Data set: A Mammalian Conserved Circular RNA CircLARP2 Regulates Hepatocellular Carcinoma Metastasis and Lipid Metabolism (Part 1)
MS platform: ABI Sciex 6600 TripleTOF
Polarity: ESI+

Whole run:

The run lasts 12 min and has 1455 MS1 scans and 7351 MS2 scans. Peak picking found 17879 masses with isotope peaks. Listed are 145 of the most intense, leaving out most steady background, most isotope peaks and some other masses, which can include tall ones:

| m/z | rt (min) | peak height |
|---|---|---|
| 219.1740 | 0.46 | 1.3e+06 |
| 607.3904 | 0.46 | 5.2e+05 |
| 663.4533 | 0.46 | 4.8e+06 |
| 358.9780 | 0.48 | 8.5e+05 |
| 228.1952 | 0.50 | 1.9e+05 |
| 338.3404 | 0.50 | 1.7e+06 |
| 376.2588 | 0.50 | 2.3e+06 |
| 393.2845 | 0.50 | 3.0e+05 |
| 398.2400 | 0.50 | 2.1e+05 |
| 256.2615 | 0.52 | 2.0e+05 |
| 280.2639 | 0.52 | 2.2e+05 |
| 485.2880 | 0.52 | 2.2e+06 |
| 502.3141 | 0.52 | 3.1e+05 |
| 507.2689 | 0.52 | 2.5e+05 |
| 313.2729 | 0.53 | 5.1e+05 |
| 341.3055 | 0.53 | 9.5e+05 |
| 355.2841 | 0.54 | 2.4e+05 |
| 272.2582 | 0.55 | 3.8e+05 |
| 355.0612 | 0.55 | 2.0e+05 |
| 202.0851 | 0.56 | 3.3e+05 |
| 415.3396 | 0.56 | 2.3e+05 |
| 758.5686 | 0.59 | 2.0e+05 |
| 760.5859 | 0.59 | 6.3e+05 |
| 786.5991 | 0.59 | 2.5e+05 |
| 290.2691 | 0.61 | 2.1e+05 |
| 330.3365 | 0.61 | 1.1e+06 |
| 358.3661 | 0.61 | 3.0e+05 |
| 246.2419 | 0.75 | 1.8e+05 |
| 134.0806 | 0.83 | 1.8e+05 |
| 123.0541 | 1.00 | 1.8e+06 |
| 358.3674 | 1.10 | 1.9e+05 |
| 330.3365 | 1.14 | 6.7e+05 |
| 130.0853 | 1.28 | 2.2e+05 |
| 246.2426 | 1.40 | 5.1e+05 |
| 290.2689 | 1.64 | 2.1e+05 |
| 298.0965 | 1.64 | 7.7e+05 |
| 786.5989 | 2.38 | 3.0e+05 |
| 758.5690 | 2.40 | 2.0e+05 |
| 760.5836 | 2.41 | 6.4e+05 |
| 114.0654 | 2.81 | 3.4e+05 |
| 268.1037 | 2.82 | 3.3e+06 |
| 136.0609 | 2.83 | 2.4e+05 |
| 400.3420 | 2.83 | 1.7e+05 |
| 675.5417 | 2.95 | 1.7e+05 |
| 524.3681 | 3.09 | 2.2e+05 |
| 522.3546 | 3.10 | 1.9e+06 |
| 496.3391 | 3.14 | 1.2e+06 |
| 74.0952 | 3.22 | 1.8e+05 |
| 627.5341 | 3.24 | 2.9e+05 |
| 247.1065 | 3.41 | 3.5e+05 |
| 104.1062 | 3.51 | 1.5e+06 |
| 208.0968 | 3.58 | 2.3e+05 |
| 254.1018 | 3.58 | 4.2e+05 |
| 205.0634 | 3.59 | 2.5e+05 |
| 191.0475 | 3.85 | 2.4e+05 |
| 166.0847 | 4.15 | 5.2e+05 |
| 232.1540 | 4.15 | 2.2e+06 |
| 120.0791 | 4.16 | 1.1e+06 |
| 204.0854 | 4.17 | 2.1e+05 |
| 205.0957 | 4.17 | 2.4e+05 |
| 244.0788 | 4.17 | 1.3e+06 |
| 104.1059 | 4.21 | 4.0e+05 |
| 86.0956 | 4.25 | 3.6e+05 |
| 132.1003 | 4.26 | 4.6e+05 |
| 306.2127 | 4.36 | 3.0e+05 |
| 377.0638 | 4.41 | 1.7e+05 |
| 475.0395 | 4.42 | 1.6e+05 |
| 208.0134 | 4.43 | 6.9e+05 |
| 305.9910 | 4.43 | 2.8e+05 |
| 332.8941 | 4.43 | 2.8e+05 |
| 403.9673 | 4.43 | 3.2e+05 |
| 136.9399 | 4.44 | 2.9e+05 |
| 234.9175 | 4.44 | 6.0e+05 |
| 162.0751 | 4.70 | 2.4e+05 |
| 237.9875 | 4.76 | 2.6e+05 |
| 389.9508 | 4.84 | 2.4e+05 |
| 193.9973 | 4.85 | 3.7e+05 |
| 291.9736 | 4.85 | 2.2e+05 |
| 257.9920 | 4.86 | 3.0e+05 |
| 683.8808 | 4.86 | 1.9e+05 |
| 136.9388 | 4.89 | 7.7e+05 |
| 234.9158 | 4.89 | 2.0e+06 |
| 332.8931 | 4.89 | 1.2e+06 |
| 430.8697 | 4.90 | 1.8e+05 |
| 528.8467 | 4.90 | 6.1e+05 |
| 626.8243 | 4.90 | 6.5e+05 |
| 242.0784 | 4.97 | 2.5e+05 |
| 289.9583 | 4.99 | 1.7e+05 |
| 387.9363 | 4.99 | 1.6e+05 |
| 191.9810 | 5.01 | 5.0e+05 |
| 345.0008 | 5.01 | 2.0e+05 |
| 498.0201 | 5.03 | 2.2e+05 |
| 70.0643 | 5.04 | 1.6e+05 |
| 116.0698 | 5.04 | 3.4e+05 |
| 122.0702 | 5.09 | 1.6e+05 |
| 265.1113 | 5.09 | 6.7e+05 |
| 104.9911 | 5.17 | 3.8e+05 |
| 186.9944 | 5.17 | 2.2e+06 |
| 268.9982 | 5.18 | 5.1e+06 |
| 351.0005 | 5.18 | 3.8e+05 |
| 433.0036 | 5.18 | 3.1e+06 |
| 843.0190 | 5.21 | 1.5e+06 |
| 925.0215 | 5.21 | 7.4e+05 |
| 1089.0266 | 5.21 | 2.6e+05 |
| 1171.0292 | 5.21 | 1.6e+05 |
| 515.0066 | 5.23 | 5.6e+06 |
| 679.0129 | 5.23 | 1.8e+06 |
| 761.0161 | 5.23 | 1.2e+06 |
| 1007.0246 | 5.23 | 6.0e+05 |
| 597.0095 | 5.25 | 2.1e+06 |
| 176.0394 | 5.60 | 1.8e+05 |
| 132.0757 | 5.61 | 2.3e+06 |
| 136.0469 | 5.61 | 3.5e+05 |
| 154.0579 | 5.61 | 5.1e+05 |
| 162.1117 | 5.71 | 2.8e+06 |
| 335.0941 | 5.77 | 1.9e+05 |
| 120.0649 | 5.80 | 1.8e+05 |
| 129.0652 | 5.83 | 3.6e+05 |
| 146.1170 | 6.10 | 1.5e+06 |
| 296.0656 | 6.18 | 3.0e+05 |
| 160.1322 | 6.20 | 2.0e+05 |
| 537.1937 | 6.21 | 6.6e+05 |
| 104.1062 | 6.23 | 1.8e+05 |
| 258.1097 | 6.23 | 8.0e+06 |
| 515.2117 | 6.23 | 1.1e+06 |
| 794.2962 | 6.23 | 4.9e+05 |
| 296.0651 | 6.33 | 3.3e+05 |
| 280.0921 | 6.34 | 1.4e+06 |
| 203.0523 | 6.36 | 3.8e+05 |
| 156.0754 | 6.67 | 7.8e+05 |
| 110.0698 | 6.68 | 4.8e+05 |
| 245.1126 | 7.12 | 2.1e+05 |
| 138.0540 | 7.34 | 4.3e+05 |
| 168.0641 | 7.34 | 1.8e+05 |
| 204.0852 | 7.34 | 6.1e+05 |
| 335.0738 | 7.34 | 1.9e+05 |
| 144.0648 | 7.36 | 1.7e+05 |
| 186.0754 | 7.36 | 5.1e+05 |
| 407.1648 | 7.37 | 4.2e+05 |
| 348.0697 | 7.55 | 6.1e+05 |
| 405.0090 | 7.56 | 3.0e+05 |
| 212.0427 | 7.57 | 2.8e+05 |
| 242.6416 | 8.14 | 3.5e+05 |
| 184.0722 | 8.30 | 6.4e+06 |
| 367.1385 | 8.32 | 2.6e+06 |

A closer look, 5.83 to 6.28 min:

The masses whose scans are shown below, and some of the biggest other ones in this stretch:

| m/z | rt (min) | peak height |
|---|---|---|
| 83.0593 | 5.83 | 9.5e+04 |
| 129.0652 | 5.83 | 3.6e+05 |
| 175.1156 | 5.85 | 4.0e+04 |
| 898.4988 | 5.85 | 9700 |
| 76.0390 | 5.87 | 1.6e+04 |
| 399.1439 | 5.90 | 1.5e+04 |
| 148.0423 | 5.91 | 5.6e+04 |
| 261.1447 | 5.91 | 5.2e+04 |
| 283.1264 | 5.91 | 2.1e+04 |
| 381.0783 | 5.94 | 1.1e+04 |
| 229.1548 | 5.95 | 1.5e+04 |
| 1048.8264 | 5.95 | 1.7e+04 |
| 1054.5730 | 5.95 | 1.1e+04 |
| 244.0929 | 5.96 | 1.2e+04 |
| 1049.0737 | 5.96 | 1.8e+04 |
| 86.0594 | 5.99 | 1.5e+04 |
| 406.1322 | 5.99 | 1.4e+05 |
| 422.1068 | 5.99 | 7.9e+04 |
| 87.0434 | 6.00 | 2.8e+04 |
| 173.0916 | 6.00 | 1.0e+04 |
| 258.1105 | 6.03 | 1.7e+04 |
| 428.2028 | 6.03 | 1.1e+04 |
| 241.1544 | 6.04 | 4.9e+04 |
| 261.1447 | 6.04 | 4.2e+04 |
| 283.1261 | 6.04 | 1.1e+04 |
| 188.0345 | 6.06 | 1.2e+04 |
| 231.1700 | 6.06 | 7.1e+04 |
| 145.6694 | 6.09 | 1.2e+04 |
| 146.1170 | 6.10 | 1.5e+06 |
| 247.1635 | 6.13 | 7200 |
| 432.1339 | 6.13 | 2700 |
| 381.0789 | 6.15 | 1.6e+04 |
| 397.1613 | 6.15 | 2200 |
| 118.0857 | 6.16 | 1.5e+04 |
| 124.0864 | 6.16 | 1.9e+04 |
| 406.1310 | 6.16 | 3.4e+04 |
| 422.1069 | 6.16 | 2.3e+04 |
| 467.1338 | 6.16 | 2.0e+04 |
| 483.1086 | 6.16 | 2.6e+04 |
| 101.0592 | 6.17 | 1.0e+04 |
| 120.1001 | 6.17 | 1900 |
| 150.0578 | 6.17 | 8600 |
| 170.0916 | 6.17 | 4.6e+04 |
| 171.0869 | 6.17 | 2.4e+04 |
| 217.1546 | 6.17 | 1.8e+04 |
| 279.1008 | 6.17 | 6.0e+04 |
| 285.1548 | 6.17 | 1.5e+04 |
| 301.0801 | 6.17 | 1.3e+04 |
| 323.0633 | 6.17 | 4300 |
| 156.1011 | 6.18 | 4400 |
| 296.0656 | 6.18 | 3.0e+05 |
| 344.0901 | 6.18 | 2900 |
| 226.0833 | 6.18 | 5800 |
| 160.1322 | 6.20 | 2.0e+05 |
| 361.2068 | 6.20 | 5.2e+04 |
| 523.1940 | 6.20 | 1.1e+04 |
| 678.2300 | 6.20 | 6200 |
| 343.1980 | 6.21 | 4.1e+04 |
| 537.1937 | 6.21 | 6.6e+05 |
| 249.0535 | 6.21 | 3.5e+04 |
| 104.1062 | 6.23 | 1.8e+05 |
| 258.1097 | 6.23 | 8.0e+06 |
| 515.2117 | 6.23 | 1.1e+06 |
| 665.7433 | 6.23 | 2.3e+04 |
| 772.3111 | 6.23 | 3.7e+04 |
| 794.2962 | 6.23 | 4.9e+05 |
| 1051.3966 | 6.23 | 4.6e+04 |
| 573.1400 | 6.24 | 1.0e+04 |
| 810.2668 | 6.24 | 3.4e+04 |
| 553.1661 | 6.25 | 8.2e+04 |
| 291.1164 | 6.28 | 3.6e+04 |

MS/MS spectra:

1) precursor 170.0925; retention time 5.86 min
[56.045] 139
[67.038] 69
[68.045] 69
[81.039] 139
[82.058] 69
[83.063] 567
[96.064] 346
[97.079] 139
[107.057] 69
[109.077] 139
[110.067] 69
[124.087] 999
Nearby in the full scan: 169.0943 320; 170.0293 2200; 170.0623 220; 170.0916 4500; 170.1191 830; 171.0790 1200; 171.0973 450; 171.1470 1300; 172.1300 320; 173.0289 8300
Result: The ion is C7H12N3O2+. Another ion of the same compound would help confirm this. Much of the strong signal is not assigned to this ion.

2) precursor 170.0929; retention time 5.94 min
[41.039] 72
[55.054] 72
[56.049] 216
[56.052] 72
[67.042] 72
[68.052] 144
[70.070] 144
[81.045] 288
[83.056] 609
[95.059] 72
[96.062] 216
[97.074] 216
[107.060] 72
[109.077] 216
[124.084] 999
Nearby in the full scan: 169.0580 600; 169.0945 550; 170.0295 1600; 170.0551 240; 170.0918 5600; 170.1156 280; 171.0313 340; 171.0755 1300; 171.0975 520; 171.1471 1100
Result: The ion is C7H12N3O2+. This scan alone may not settle the call.

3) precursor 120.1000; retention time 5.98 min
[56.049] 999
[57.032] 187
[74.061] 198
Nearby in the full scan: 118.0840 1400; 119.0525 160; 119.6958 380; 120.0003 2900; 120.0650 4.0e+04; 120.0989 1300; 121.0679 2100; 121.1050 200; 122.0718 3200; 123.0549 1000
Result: Fragments with one fitting formula: 74.061 C3H8NO+. The spectrum may be mixed.

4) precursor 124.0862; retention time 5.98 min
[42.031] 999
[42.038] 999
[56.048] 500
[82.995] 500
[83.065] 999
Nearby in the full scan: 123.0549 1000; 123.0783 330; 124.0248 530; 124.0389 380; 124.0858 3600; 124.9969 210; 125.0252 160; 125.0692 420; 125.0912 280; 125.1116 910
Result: Ion formula probably C6H10N3+. Much of the strong signal is not assigned to this ion.

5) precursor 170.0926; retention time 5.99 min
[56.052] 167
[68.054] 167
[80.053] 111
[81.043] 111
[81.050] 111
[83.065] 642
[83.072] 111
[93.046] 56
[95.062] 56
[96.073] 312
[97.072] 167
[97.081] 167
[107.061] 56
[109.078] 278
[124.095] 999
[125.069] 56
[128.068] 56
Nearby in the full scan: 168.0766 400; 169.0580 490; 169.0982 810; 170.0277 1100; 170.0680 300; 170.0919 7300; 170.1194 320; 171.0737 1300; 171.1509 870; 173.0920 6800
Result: Likely formula C7H11N3O2 ([M+H]+, ion C7H12N3O2+). Much of the strong signal is not assigned to this ion.

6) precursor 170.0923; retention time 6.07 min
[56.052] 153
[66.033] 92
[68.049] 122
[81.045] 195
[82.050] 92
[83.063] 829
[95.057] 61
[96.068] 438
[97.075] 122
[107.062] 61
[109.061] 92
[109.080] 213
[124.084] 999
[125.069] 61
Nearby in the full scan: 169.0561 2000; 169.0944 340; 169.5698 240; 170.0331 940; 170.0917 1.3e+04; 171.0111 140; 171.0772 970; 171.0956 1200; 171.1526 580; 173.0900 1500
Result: The ion is C7H12N3O2+. This scan alone may not settle the call.

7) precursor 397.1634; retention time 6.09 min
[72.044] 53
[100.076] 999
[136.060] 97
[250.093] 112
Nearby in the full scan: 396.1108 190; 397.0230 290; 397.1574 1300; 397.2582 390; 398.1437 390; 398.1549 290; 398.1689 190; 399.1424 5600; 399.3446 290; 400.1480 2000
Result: [M]+ of C16H25N6O4S, probably CC(=O)NCCC[S+](C)CC1OC(n2cnc3c(N)ncnc32)C(O)C1O. Class: 5'-deoxyribonucleosides.
Peaks:
  72.044 = C3H6NO+
  100.076 = C5H10NO+
  250.093 = C10H12N5O3+
Ranked candidates for C16H25N6O4S [M]+:
  CC(=O)NCCC[S+](C)CC1OC(n2cnc3c(N)ncnc32)C(O)C1O: 74%
  other: 26%

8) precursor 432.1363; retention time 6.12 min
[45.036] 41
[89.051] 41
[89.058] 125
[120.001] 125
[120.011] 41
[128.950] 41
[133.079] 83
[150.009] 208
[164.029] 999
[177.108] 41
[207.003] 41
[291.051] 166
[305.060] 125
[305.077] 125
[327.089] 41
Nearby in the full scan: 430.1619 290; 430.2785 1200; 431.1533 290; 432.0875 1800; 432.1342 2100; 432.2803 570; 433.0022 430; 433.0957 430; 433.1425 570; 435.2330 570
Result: Ion formula probably C15H27KN3O9+. Another ion of the same compound would help confirm this. The spectrum may be mixed.
Peaks:
  89.058 = C4H9O2+
  164.029 = C3H6N3O5+
  305.077 = C14H18KO5+

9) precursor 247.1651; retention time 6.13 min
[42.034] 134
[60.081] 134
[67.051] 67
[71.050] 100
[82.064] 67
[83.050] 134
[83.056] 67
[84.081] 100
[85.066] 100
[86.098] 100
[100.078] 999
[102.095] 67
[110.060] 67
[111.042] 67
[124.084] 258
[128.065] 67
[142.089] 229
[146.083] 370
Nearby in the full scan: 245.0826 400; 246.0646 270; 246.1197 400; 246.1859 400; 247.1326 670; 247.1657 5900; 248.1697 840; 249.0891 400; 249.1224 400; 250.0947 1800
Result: Ion formula probably C11H23N2O4+. Another ion of the same compound would help confirm this.

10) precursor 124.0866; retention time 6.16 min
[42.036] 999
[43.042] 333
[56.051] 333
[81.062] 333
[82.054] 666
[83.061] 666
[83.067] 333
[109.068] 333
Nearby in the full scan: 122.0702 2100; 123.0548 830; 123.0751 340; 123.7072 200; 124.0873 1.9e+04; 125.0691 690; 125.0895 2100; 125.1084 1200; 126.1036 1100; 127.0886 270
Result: The ion is C6H10N3+. This scan alone may not settle the call. Much of the strong signal is not assigned to this ion.

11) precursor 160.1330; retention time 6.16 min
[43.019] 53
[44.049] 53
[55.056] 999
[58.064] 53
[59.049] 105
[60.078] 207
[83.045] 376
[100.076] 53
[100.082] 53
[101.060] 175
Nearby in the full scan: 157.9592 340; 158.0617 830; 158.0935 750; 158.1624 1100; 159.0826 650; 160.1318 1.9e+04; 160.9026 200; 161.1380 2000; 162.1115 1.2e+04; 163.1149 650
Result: Ion formula probably C8H18NO2+. The call may need more than this one scan.

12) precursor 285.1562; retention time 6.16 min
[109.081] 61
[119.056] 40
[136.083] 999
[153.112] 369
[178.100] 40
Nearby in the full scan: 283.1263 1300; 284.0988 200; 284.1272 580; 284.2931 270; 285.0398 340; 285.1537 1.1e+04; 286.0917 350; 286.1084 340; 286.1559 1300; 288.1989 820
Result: Precursor loses C5H8O4 to 153.112. Candidate ion formulas, none certain: C12H21N4O4+ 0.09.

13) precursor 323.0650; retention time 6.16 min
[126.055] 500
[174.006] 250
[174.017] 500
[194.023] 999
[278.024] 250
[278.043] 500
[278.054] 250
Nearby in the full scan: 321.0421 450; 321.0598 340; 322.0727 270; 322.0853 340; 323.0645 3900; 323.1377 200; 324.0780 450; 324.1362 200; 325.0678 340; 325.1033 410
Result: Precursor loses CH3NO to 278.043, C5H7NO3 to 194.023.

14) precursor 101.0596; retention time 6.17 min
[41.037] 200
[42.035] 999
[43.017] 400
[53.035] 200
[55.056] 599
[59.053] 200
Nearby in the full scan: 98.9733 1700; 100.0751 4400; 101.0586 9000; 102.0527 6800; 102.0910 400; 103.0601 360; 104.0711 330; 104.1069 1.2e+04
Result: The ion is C5H9O2+.

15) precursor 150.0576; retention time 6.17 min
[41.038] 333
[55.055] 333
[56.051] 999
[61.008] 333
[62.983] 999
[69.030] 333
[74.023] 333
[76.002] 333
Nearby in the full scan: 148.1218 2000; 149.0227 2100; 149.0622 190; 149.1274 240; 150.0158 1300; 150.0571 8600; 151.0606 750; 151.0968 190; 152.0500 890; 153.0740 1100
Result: Ion formula probably C5H12NO2S+. The call may need more than this one scan.
Peaks:
  41.038 = C3H5+
  55.055 = C4H7+ (loss of CH5NO2S)
  56.051 = C3H6N+ (loss of C2H6O2S)
  74.023 = C2H4NO2+ (loss of C3H8S)
Ranked candidates for C5H11NO2S [M+H]+:
  Methionine, CSCCC(N)C(=O)O: 49%
  other: 51%

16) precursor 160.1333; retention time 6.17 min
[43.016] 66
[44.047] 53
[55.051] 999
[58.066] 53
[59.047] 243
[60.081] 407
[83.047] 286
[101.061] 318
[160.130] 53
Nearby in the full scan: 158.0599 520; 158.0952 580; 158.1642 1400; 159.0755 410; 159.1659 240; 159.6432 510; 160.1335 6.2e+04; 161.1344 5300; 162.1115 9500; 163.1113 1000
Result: [M]+, C8H18NO2, C[N+](C)(C)CCCCC(=O)O, 5-Aminovaleric acid betaine [level 2] Stereochemistry is not determined. Class: Lipids and lipid-like molecules > Fatty Acyls.
Peaks:
  43.016 = C2H3O+
  58.066 = C3H8N+ dimethyliminium
  60.081 = C3H10N+ protonated trimethylamine

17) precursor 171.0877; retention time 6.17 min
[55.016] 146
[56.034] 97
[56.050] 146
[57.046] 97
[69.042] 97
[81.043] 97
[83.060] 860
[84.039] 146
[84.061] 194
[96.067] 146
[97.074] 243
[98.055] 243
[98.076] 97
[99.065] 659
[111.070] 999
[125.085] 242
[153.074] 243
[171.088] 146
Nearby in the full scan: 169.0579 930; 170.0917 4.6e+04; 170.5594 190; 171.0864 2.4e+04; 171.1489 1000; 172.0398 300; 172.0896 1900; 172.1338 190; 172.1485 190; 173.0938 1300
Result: Fragments with one fitting formula: 99.065 C3H7N4+, 83.060 C4H7N2+, 57.046 C2H5N2+, 56.050 C3H6N+.

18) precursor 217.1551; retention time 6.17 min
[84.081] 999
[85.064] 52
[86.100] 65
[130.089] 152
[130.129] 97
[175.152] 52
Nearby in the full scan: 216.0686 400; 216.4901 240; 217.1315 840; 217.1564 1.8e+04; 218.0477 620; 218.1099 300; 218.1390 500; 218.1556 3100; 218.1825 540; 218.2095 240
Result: Ion formula probably C10H21N2O3+. The call may need more than this one scan.
Peaks:
  84.081 = C5H10N+
  85.064 = C5H9O+
Ranked candidates for C10H20N2O3 [M+H]+:
  N2-acetyl,N6,N6-dimethyllysine, CC(=O)NC(CCCCN(C)C)C(=O)O: 50%
  other: 50%

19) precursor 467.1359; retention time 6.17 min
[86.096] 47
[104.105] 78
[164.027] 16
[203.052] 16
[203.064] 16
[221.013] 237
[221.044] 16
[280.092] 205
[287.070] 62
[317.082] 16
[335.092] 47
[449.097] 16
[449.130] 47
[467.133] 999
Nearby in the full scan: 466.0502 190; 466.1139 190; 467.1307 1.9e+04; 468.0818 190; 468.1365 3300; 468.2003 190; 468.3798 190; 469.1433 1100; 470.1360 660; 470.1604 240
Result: Precursor loses C5H8O4 to 335.092, C6H12O6 to 287.070. Fragments with one fitting formula: 104.105 C5H14NO+, 86.096 C5H12N+.

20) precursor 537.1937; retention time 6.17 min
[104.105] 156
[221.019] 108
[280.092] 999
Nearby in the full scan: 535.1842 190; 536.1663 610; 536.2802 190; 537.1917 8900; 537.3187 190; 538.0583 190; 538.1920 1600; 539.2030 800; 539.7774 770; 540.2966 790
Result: The ion is C16H40N2NaO12P2+. Class: Glycerophospholipids.
Peaks:
  104.105 = C5H14NO+

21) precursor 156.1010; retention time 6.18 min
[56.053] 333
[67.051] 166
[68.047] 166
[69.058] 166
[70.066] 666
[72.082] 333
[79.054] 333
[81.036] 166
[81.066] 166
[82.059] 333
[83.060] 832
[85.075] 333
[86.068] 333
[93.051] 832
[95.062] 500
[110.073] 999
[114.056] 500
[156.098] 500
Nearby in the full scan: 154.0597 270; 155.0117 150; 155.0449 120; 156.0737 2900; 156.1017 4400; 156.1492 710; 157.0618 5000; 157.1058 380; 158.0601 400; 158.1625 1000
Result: Fragments with one fitting formula: 95.062 C5H7N2+, 85.075 C4H9N2+, 83.060 C4H7N2+, 72.082 C4H10N+, 70.066 C4H8N+.

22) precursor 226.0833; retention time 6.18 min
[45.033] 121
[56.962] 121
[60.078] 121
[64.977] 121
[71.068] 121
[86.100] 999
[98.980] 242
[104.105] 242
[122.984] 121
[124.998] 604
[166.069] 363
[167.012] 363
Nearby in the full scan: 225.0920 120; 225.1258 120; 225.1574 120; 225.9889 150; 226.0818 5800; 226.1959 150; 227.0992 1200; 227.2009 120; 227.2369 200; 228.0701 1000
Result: Ion formula probably C7H17NO5P+. Much of the strong signal is not assigned to this ion.

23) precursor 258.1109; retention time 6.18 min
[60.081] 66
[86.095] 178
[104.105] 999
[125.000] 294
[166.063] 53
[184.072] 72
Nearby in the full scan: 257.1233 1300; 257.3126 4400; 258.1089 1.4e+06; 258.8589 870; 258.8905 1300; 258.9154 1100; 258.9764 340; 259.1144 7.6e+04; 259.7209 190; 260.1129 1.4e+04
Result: Neutral formula C8H20NO6P ([M+H]+); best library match Glycero-3-phosphocholine, SMILES C[N+](C)(C)CCOP(=O)([O-])OCC(O)CO. Class: Lipids and lipid-like molecules / Glycerophospholipids.
Peaks:
  60.081 = C3H10N+
  104.105 = C5H14NO+
  125.000 = C2H6O4P+
  166.063 = C5H13NO3P+ (loss of C3H8O3)
  184.072 = C5H15NO4P+ (loss of C3H6O2)

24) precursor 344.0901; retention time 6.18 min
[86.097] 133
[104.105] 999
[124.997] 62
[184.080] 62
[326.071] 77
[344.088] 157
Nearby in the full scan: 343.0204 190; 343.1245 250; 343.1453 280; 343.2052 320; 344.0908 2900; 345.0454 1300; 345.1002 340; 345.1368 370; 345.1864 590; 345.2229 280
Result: Fragments with one fitting formula: 104.105 C5H14NO+, 86.097 C5H12N+.

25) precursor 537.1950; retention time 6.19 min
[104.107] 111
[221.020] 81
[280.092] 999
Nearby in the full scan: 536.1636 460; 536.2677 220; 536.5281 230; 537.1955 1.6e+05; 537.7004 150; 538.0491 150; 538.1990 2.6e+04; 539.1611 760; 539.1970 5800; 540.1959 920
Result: Elutes with scan 23, and together they fit one molecule, C8H20NO6P, as [M+H]+ there and [2M+Na]+ here. The ion is then C16H40N2NaO12P2+.
Peaks:
  104.107 = C5H14NO+

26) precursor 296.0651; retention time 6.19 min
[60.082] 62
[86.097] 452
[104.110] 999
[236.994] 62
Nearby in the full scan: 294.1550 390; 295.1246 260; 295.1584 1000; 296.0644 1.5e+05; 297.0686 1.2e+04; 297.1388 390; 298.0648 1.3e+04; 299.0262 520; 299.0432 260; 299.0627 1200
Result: The ion is C8H20KNO6P+. Another ion of the same compound would help confirm this. Much of the strong signal is not assigned to this ion.

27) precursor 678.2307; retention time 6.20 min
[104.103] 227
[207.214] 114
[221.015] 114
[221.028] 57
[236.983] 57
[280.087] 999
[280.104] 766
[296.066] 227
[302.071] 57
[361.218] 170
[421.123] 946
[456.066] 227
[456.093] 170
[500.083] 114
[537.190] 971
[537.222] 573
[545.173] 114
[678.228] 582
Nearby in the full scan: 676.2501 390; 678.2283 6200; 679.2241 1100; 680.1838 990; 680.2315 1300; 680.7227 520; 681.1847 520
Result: Candidate ion formulas, none certain: C39H36NO10+ 0.10.

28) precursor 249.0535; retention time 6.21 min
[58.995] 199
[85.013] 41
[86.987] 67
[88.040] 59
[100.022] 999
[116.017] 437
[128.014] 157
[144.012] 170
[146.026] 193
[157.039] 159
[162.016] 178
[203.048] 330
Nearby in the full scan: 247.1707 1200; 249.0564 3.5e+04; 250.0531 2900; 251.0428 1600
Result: Likely formula C8H12N2O5S ([M+H]+, ion C8H13N2O5S+). Class: Carboxylic acids and derivatives.
Peaks:
  58.995 = C2H3S+
  88.040 = C3H6NO2+
  100.022 = C4H6NS+
  116.017 = C4H6NOS+
  144.012 = C5H6NO2S+
  146.026 = C5H8NO2S+
  203.048 = C7H11N2O3S+ (loss of CH2O2)
Ranked candidates for C8H12N2O5S [M+H]+:
  CC1(C(=O)O)NC(C(=O)NCC(=O)O)CS1 (in silico): 17%
  O=C(O)CNC(=O)C1CSCC(C(=O)O)N1 (in silico): 3%
  other: 80%

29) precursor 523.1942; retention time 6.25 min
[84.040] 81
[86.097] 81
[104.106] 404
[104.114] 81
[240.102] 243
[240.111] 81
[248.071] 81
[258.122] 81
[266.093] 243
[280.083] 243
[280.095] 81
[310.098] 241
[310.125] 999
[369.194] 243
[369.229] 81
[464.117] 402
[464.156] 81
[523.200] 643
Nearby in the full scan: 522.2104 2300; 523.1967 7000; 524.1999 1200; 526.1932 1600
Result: Precursor loses C3H9N to 464.117. Fragments with one fitting formula: 104.106 C5H14NO+, 86.097 C5H12N+.

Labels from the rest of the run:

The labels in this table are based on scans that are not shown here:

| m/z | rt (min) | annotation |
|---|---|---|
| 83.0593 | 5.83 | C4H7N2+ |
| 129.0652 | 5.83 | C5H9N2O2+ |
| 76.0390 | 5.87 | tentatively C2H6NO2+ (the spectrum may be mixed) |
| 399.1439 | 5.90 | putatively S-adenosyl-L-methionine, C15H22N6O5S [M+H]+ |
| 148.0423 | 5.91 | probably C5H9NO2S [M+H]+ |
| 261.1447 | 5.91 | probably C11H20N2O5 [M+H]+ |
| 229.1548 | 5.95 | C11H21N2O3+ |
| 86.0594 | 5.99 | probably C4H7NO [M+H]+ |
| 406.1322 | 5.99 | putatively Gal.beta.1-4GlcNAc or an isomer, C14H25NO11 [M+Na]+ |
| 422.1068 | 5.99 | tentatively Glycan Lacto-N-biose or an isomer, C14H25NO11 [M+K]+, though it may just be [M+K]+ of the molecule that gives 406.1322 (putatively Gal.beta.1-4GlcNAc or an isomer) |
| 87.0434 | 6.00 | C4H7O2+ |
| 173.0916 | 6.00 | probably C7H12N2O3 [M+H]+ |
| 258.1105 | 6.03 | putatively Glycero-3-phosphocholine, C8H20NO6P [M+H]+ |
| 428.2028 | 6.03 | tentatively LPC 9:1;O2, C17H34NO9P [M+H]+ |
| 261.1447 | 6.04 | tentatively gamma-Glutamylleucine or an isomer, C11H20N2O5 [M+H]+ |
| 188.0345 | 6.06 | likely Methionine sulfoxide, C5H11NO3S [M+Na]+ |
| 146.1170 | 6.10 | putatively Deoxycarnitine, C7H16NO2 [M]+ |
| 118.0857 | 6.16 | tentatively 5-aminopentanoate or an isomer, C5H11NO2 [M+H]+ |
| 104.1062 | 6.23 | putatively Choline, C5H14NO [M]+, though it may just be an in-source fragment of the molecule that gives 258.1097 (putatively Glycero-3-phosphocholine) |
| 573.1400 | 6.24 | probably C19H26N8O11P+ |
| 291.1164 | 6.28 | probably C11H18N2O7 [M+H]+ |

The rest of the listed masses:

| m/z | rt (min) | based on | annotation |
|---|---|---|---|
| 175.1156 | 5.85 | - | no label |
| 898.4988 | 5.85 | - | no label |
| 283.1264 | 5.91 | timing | probably [M+Na]+ of the molecule that gives 261.1447 (C11H20N2O5) |
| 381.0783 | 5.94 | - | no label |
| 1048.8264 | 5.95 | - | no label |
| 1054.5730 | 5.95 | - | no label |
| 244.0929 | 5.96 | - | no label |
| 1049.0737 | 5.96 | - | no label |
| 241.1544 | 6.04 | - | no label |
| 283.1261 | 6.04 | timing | probably [M+Na]+ of the molecule that gives 261.1447 (tentatively gamma-Glutamylleucine or an isomer) |
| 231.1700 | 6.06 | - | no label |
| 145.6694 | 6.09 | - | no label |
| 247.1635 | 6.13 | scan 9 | tentatively C11H23N2O4+ |
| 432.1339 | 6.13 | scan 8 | tentatively C15H27KN3O9+ (the spectrum may be mixed) |
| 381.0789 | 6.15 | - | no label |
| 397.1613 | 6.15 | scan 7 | likely CC(=O)NCCC[S+](C)CC1OC(n2cnc3c(N)ncnc32)C(O)C1O, C16H25N6O4S [M]+ |
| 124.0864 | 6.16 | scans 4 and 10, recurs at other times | tentatively C6H10N3+ (the spectrum may be mixed) (perhaps background, or a peak's tail) |
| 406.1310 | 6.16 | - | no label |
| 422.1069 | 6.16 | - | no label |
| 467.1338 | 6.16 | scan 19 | no label |
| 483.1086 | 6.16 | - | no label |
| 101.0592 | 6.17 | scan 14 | probably C5H9O2+ |
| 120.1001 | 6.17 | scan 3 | no label |
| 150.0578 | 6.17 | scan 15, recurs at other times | tentatively C5H12NO2S+ (perhaps background, or a peak's tail) |
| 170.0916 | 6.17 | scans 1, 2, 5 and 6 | probably C7H11N3O2 [M+H]+ (the spectrum may be mixed) |
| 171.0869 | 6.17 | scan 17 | no label |
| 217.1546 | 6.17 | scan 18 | tentatively C10H21N2O3+ |
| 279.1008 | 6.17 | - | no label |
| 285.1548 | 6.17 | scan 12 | no label |
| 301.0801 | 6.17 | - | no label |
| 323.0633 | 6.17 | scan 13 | no label |
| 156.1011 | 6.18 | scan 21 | no label |
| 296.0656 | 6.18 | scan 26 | probably C8H20KNO6P+ (the spectrum may be mixed) |
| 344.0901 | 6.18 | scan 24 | no label |
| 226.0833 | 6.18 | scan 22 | tentatively C7H17NO5P+ (the spectrum may be mixed) |
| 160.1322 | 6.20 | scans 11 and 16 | putatively 5-Aminovaleric acid betaine, C8H18NO2 [M]+ |
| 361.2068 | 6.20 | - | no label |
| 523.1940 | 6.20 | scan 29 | no label |
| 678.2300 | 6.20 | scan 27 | no label |
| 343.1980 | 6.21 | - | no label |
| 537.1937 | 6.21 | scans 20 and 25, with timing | probably [2M+Na]+ of the molecule that gives 258.1097 (putatively Glycero-3-phosphocholine) |
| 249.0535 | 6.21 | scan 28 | probably C8H12N2O5S [M+H]+ |
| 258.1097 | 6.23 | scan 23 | putatively Glycero-3-phosphocholine, C8H20NO6P [M+H]+ |
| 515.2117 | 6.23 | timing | probably [2M+H]+ of the molecule that gives 258.1097 (putatively Glycero-3-phosphocholine) |
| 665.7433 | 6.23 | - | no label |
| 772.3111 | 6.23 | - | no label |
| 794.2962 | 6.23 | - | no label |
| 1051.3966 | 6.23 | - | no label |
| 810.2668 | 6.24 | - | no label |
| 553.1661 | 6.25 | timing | probably [2M+K]+ of the molecule that gives 258.1097 (putatively Glycero-3-phosphocholine) |

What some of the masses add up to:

- At 5.91 min, 2 masses probably come from one molecule, C11H20N2O5: 261.1447 [M+H]+ and 283.1264 [M+Na]+.
- At 6.04 min, 2 masses probably come from one molecule, tentatively gamma-Glutamylleucine or an isomer (C11H20N2O5): 261.1447 [M+H]+ and 283.1261 [M+Na]+.
- At 6.23 min, 4 masses probably come from one molecule, putatively Glycero-3-phosphocholine (C8H20NO6P): 258.1097 [M+H]+, 515.2117 [2M+H]+, 537.1937 [2M+Na]+ and 553.1661 [2M+K]+.